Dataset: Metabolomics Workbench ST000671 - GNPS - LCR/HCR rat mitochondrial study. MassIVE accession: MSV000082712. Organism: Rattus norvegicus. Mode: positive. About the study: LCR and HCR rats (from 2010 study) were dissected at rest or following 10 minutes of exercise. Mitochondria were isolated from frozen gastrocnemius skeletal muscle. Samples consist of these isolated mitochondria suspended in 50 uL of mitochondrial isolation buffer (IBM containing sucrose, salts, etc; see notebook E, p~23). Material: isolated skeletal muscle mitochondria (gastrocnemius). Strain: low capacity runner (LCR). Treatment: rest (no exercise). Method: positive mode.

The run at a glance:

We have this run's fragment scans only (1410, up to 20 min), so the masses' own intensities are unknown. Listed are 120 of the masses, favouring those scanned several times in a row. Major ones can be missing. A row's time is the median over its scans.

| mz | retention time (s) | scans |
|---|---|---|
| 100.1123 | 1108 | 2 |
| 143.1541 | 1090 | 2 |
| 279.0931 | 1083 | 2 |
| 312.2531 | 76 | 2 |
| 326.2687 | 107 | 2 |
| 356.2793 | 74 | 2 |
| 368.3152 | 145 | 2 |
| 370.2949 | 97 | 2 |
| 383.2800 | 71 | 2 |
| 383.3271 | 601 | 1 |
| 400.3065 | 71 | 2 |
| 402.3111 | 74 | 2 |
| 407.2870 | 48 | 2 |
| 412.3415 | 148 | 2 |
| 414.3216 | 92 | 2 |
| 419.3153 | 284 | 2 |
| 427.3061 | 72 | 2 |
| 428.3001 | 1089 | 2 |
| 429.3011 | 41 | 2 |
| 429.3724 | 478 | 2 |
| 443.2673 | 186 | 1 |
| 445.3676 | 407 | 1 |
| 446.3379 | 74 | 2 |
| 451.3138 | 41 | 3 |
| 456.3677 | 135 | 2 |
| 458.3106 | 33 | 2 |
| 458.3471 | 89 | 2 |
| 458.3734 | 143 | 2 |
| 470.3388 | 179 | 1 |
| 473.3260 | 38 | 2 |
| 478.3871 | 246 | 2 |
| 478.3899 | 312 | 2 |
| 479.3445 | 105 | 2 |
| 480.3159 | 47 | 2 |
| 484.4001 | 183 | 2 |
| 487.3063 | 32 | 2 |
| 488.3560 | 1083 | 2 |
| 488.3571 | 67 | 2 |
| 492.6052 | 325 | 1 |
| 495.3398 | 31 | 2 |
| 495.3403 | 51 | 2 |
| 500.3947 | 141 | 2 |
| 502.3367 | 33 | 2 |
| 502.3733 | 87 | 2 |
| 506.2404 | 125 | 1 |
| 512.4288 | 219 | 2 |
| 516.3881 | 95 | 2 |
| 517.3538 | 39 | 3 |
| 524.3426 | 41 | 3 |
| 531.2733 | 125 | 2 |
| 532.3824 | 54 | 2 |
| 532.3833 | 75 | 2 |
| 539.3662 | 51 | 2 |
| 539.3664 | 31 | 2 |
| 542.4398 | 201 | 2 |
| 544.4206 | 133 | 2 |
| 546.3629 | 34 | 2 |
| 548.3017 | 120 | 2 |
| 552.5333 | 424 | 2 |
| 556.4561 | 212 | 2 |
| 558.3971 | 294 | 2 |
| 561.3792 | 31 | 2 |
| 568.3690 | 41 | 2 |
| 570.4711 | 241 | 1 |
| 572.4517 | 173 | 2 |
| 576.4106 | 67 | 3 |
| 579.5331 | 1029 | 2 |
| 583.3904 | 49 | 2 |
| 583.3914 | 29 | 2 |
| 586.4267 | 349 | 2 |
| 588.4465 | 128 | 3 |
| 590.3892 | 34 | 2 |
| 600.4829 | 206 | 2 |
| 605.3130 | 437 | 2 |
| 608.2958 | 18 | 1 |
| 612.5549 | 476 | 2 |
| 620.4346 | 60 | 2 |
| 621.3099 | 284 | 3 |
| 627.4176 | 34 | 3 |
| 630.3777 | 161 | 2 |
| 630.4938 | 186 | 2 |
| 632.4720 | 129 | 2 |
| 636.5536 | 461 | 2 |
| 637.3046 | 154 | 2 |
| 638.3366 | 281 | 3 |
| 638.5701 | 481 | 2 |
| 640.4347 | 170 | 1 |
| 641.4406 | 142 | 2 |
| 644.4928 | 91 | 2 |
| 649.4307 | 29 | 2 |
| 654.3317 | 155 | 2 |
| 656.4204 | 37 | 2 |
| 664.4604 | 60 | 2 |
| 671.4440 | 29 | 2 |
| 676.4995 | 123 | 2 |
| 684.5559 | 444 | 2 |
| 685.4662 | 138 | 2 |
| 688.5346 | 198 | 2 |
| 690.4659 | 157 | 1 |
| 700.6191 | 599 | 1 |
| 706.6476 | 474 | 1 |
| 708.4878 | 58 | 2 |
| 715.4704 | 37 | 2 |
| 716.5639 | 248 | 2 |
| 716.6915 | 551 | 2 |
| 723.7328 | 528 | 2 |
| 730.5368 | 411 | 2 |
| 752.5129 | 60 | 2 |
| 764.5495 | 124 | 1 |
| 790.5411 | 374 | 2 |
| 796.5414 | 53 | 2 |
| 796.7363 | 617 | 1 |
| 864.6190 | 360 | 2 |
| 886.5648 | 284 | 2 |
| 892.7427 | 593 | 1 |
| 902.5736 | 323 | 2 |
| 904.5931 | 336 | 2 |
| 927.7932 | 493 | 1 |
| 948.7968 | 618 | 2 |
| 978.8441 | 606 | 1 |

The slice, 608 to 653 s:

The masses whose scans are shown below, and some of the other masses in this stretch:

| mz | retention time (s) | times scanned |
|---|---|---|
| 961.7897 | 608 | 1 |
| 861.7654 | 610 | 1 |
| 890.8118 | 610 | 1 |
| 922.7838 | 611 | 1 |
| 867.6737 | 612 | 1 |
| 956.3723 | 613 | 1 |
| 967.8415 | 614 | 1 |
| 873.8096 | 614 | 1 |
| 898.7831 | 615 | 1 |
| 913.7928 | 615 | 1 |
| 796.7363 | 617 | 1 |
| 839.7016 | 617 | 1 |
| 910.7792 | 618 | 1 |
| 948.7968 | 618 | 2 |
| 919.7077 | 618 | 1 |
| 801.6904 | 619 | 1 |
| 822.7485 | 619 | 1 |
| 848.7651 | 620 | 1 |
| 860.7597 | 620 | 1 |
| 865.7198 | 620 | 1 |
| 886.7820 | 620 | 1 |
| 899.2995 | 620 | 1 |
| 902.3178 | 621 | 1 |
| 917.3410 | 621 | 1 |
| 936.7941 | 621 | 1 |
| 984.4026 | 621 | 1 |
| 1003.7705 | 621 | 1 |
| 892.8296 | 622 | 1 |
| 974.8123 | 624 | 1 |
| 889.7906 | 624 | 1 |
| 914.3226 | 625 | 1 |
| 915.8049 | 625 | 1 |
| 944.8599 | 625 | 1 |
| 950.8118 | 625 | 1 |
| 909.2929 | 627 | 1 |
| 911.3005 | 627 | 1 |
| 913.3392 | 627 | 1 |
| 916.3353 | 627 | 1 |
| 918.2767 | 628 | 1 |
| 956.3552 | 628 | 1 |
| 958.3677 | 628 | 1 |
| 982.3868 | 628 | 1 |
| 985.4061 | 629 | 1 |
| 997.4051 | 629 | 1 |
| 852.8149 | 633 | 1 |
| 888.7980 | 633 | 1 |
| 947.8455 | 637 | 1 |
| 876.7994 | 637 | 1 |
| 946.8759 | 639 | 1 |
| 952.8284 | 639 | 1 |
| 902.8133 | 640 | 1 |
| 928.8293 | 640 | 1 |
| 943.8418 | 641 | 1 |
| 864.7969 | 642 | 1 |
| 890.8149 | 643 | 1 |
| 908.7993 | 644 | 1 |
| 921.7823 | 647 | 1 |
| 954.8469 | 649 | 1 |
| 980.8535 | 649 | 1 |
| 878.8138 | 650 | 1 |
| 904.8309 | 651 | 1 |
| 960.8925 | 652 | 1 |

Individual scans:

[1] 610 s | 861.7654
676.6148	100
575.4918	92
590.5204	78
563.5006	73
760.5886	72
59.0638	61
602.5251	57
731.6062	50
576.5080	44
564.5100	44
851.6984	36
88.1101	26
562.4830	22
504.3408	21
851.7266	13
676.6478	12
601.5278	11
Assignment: Ion formula probably C53H101N2O6+. This ion alone may not settle the call. Confidence 0.67.
Annotated peaks: 562.4830: C35H64NO4+; 575.4918: C36H65NO4+•; 601.5278: C38H69N2O3+; 676.6148: C42H80N2O4+•; 731.6062: C45H81NO6+•

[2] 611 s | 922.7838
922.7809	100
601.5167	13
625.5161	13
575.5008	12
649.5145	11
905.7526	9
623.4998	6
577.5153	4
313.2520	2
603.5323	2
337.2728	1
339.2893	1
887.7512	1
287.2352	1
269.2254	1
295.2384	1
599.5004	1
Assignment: [M+NH4]+ of TG 56:7, C59H100O6 (rule-based lipid annotation). Sum composition; the individual chains are not resolved.
Annotated peaks: 269.2254: C20H29+; 287.2352: C20H31O+; 313.2520: C22H33O+; 337.2728: C21H37O3+; 339.2893: C21H39O3+; 575.5008: C37H67O4+; 577.5153: C37H69O4+; 599.5004: C39H67O4+; 601.5167: C39H69O4+; 603.5323: C39H71O4+; 623.4998: C41H67O4+; 625.5161: C41H69O4+; 649.5145: C43H69O4+; 887.7512: C59H99O5+ loss of H2O + NH3; 905.7526: C59H101O6+ loss of NH3; 922.7809: precursor

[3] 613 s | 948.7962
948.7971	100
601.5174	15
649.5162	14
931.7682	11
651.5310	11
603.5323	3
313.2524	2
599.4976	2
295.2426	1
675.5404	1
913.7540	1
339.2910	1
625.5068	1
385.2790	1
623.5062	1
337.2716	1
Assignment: Level 3: TG 58:8 | C61H102O6 | [M+NH4]+. Only the total of carbons and double bonds is known.
Annotated peaks: 295.2426: C22H31+; 313.2524: C22H33O+; 337.2716: C21H37O3+; 339.2910: C21H39O3+; 601.5174: C39H69O4+; 603.5323: C39H71O4+; 623.5062: C41H67O4+; 649.5162: C43H69O4+; 651.5310: C43H71O4+; 931.7682: C61H103O6+ loss of NH3; 948.7971: precursor

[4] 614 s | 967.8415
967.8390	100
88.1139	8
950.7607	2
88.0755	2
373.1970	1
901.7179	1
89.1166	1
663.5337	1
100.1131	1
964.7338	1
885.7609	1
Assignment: Low-mass fragments fit 100.1131 C6H14N+, 88.0755 C4H10NO+. No formula scored well. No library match.

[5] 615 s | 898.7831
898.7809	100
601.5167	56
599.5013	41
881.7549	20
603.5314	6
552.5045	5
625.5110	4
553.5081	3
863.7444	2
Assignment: triacylglycerol; TG 54:5; C57H100O6; [M+NH4]+.
Annotated peaks: 599.5013: C39H67O4+; 601.5167: C39H69O4+; 603.5314: C39H71O4+; 863.7444: C57H99O5+ loss of H2O + NH3; 881.7549: C57H101O6+ loss of NH3; 898.7809: precursor

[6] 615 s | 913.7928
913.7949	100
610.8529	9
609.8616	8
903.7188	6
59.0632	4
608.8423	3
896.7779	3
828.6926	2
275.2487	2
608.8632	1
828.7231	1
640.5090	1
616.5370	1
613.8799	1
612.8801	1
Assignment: Ion formula C57H105N2O6+; adduct and structure open. This ion alone may not settle the call.

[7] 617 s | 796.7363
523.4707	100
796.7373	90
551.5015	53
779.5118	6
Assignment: triacylglycerol; TG 46:0; C49H94O6; [M+NH4]+. Sum composition; the individual chains are not resolved.
Annotated peaks: 523.4707: C33H63O4+; 551.5015: C35H67O4+; 796.7373: precursor

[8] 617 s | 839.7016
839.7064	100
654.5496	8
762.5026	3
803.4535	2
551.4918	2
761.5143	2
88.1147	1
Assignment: Ion formula probably C52H96NaO6+. This ion alone may not settle the call.

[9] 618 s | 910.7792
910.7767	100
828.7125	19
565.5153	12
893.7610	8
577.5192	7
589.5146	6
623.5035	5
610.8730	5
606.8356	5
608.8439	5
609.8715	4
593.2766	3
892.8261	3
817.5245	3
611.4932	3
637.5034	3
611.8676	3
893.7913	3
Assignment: The ion is best explained as C58H104NO6+.
Annotated peaks: 565.5153: C36H69O4+; 577.5192: C37H69O4+; 589.5146: C38H69O4+; 611.4932: C39H65NO4+•; 623.5035: C41H67O4+; 637.5034: C41H67NO4+•; 828.7125: C52H94NO6+ loss of C6H10; 893.7610: C58H101O6+ loss of NH3; 910.7767: precursor

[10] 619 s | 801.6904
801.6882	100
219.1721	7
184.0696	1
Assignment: Elutes with scan 7, and the two masses fit one molecule, C49H94O6, as [M+NH4]+ there and [M+Na]+ here. So this ion is probably C49H94NaO6+.
Annotated peaks: 219.1721: C13H24NaO+; 801.6882: precursor

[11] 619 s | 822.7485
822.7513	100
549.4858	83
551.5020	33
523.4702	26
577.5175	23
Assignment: triacylglycerol; TG 48:1; C51H96O6; [M+NH4]+. Only the total of carbons and double bonds is known.
Annotated peaks: 523.4702: C33H63O4+; 549.4858: C35H65O4+; 551.5020: C35H67O4+; 577.5175: C37H69O4+; 822.7513: precursor

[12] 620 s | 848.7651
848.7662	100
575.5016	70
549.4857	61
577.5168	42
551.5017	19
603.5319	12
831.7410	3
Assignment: [M+NH4]+ of TG 50:2, C53H98O6 (rule-based lipid annotation). Sum composition; the individual chains are not resolved.
Annotated peaks: 549.4857: C35H65O4+; 551.5017: C35H67O4+; 575.5016: C37H67O4+; 577.5168: C37H69O4+; 603.5319: C39H71O4+; 831.7410: C53H99O6+ loss of NH3; 848.7662: precursor

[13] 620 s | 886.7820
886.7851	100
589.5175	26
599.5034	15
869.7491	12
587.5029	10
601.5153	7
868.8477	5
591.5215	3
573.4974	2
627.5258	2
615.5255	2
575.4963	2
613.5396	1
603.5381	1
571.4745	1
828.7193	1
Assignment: Ion formula C56H104NO6+; adduct and structure open. Confidence 1.00. Likely class: Glycerolipids.
Annotated peaks: 571.4745: C37H63O4+; 587.5029: C38H67O4+; 589.5175: C38H69O4+; 599.5034: C39H67O4+; 601.5153: C39H69O4+; 603.5381: C39H71O4+; 613.5396: C37H73O6+; 886.7851: precursor

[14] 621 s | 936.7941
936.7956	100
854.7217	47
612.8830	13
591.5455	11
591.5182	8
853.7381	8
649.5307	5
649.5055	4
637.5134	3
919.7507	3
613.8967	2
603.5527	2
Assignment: Ion formula probably C60H106NO6+. Confidence 0.88. Likely class: Glycerolipids. A better scan would help confirm this.
Annotated peaks: 591.5182: C37H69NO4+•; 591.5455: C42H71O+; 649.5307: C39H71NO6+•; 853.7381: C59H97O3+; 854.7217: C54H96NO6+ loss of C6H10; 936.7956: precursor

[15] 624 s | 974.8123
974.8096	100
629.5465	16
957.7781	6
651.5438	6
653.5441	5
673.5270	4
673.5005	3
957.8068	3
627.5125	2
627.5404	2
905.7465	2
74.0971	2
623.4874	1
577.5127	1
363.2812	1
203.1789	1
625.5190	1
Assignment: Ion formula C63H108NO6+; adduct and structure open. Confidence 1.00. Likely class: Glycerolipids.
Annotated peaks: 203.1789: C15H23+; 625.5190: C41H69O4+; 627.5125: C44H67O2+; 629.5465: C41H73O4+; 651.5438: C39H73NO6+•; 673.5270: C41H71NO6+•; 905.7465: C58H99NO6+•; 957.8068: C63H107NO5+•; 974.8096: precursor

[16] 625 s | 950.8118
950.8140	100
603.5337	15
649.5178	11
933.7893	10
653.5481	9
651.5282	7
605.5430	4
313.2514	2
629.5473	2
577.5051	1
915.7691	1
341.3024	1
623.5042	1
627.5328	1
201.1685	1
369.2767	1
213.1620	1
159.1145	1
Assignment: Lipid: TG 58:7 (C61H104O6, [M+NH4]+).
Annotated peaks: 213.1620: C16H21+; 313.2514: C22H33O+; 341.3024: C21H41O3+; 369.2767: C25H37O2+; 603.5337: C39H71O4+; 623.5042: C41H67O4+; 627.5328: C41H71O4+; 629.5473: C41H73O4+; 649.5178: C43H69O4+; 653.5481: C43H73O4+; 933.7893: C61H105O6+ loss of NH3; 950.8140: precursor

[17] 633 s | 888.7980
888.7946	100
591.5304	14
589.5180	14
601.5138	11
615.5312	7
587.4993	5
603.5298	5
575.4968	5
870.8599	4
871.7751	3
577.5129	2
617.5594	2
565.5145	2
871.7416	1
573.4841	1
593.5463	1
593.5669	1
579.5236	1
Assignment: triacylglycerol; TG 53:3; C56H102O6; [M+NH4]+.
Annotated peaks: 565.5145: C36H69O4+; 573.4841: C37H65O4+; 587.4993: C38H67O4+; 589.5180: C38H69O4+; 591.5304: C38H71O4+; 593.5463: C38H73O4+; 603.5298: C39H71O4+; 615.5312: C40H71O4+; 871.7751: C56H103O6+ loss of NH3; 888.7946: precursor

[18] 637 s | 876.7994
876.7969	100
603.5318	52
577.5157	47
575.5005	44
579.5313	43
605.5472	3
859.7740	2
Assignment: Level 3: TG 52:2 | C55H102O6 | [M+NH4]+.
Annotated peaks: 575.5005: C37H67O4+; 577.5157: C37H69O4+; 579.5313: C37H71O4+; 603.5318: C39H71O4+; 605.5472: C39H73O4+; 859.7740: C55H103O6+ loss of NH3; 876.7969: precursor

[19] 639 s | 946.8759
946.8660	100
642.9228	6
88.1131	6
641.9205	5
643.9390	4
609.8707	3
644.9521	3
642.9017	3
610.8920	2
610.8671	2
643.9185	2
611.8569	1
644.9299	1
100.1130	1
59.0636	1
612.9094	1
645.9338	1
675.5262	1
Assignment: Low-mass fragments fit 100.1130 C6H14N+, 88.1131 C5H14N+. No formula scored well. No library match.

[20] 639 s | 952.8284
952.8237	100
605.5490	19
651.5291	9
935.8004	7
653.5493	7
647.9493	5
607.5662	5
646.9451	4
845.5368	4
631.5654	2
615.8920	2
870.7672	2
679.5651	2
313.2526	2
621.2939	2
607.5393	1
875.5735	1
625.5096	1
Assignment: triacylglycerol; TG 58:6; C61H106O6; [M+NH4]+. Sum composition; the individual chains are not resolved.
Annotated peaks: 313.2526: C22H33O+; 605.5490: C39H73O4+; 607.5662: C39H75O4+; 631.5654: C41H75O4+; 653.5493: C43H73O4+; 679.5651: C45H75O4+; 870.7672: C59H100NO3+; 935.8004: C61H107O6+ loss of NH3; 952.8237: precursor

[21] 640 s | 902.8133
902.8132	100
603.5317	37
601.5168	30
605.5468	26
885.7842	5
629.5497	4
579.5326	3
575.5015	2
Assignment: Lipid: TG 54:3 (C57H104O6, [M+NH4]+).
Annotated peaks: 575.5015: C37H67O4+; 579.5326: C37H71O4+; 601.5168: C39H69O4+; 603.5317: C39H71O4+; 605.5468: C39H73O4+; 629.5497: C41H73O4+; 885.7842: C57H105O6+ loss of NH3; 902.8132: precursor

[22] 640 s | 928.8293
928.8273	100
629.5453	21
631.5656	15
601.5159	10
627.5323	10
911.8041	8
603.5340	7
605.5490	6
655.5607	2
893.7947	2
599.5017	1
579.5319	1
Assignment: triacylglycerol; TG 56:4; C59H106O6; [M+NH4]+. Only the total of carbons and double bonds is known.
Annotated peaks: 579.5319: C37H71O4+; 599.5017: C39H67O4+; 601.5159: C39H69O4+; 603.5340: C39H71O4+; 605.5490: C39H73O4+; 627.5323: C41H71O4+; 629.5453: C41H73O4+; 631.5656: C41H75O4+; 655.5607: C43H75O4+; 893.7947: C59H105O5+ loss of H2O + NH3; 911.8041: C59H107O6+ loss of NH3; 928.8273: precursor

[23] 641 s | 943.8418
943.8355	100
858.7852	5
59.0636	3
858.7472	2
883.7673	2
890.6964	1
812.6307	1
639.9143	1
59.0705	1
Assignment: Ion formula C59H111N2O6+; adduct and structure open. This ion alone may not settle the call. Confidence 0.97.
Annotated peaks: 858.7472: C54H100NO6+ loss of C5H11N; 858.7852: C55H104NO5+ loss of C4H7NO; 883.7673: C56H101NO6+•; 943.8355: precursor

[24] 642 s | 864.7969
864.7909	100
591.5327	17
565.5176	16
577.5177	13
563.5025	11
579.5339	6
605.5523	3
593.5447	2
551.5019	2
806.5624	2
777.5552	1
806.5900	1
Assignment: Level 3: TG 51:1 | C54H102O6 | [M+NH4]+.
Annotated peaks: 551.5019: C35H67O4+; 563.5025: C36H67O4+; 565.5176: C36H69O4+; 577.5177: C37H69O4+; 579.5339: C37H71O4+; 591.5327: C38H71O4+; 605.5523: C39H73O4+; 864.7909: precursor

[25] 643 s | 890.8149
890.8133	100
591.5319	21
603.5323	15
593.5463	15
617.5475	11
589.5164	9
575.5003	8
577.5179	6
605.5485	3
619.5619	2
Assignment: [M+NH4]+ of TG 53:2, C56H104O6 (rule-based lipid annotation). Sum composition; the individual chains are not resolved.
Annotated peaks: 575.5003: C37H67O4+; 577.5179: C37H69O4+; 589.5164: C38H69O4+; 591.5319: C38H71O4+; 593.5463: C38H73O4+; 603.5323: C39H71O4+; 605.5485: C39H73O4+; 617.5475: C40H73O4+; 619.5619: C40H75O4+; 890.8133: precursor

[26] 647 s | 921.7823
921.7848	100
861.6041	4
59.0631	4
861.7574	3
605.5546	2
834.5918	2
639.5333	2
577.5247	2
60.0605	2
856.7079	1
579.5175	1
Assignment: Ion formula C58H106NaO6+; adduct and structure open. This ion alone may not settle the call.

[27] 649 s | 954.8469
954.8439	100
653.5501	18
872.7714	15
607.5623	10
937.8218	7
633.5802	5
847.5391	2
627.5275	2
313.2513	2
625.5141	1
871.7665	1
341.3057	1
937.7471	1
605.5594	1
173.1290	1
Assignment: Ion formula C61H112NO6+; adduct and structure open. Confidence 0.99. Likely class: Glycerolipids.
Annotated peaks: 313.2513: C22H33O+; 341.3057: C21H41O3+; 607.5623: C39H75O4+; 625.5141: C41H69O4+; 633.5802: C41H77O4+; 653.5501: C43H73O4+; 872.7714: C55H102NO6+ loss of C6H10; 937.8218: C61H109O6+ loss of NH3; 954.8439: precursor

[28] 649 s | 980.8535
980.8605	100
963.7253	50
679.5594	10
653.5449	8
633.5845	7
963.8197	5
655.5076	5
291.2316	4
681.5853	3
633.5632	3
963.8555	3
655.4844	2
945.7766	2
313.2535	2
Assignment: Ion formula probably C63H112NO6+. The selected precursor is its M+2 isotope peak.

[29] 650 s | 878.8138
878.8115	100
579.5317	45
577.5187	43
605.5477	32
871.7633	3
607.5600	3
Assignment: Lipid: TG 52:1 (C55H104O6, [M+NH4]+).
Annotated peaks: 577.5187: C37H69O4+; 579.5317: C37H71O4+; 605.5477: C39H73O4+; 878.8115: precursor

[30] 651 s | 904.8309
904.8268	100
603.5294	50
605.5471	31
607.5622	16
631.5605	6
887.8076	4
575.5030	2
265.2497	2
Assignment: Level 3: TG 54:2 | C57H106O6 | [M+NH4]+. Sum composition; the individual chains are not resolved.
Annotated peaks: 575.5030: C37H67O4+; 605.5471: C39H73O4+; 607.5622: C39H75O4+; 887.8076: C57H107O6+ loss of NH3; 904.8268: precursor

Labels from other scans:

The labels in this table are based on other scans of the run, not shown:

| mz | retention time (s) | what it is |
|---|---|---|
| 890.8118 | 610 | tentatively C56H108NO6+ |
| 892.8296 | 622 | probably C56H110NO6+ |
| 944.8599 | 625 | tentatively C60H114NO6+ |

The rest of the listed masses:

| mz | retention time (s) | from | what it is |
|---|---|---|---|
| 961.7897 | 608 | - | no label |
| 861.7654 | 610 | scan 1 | tentatively C53H101N2O6+ |
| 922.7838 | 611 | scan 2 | TG 56:7, C59H100O6 [M+NH4]+ |
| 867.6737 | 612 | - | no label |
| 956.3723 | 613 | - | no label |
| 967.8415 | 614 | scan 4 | no label |
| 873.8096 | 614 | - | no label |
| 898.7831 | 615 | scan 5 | TG 54:5, C57H100O6 [M+NH4]+ |
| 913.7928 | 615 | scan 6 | probably C57H105N2O6+ |
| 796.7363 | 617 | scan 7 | TG 46:0, C49H94O6 [M+NH4]+ |
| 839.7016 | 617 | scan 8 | tentatively C52H96NaO6+ |
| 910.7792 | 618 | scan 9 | C58H104NO6+ |
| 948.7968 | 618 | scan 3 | TG 58:8, C61H102O6 [M+NH4]+ |
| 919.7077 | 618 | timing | probably [M+K]+ of the molecule that gives 898.7831 (TG 54:5) |
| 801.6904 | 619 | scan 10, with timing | probably [M+Na]+ of the molecule that gives 796.7363 (TG 46:0) |
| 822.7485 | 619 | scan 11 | TG 48:1, C51H96O6 [M+NH4]+ |
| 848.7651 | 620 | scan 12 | TG 50:2, C53H98O6 [M+NH4]+ |
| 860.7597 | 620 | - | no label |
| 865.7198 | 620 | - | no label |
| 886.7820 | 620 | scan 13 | C56H104NO6+ |
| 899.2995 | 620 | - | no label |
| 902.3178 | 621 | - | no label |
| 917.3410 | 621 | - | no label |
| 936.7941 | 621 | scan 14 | tentatively C60H106NO6+ |
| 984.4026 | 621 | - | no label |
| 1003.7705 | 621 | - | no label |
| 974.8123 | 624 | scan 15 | C63H108NO6+ |
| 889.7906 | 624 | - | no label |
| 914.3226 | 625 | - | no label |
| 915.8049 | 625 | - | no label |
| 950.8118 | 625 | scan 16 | TG 58:7, C61H104O6 [M+NH4]+ |
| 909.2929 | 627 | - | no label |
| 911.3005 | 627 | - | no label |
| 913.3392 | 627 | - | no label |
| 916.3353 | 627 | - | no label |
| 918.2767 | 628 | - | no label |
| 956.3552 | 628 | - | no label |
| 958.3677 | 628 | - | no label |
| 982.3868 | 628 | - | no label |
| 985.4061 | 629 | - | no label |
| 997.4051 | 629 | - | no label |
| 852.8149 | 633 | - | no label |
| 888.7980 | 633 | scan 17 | TG 53:3, C56H102O6 [M+NH4]+ |
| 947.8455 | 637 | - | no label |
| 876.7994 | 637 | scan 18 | TG 52:2, C55H102O6 [M+NH4]+ |
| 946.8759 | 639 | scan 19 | no label |
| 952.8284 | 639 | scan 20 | TG 58:6, C61H106O6 [M+NH4]+ |
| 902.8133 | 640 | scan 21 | TG 54:3, C57H104O6 [M+NH4]+ |
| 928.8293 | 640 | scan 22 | TG 56:4, C59H106O6 [M+NH4]+ |
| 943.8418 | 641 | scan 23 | probably C59H111N2O6+ |
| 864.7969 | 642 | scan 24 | TG 51:1, C54H102O6 [M+NH4]+ |
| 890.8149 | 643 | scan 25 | TG 53:2, C56H104O6 [M+NH4]+ |
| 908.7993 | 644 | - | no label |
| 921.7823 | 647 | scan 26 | probably C58H106NaO6+ |
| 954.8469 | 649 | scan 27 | C61H112NO6+ |
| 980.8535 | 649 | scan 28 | perhaps an isotope peak of C63H112NO6+ |
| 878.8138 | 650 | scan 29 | TG 52:1, C55H104O6 [M+NH4]+ |
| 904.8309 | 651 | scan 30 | TG 54:2, C57H106O6 [M+NH4]+ |
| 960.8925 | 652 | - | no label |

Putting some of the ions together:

- At 615 s, 2 masses probably come from one molecule, TG 54:5 (C57H100O6): 898.7831 [M+NH4]+ and 919.7077 [M+K]+.
- At 617 s, 2 masses probably come from one molecule, TG 46:0 (C49H94O6): 796.7363 [M+NH4]+ and 801.6904 [M+Na]+.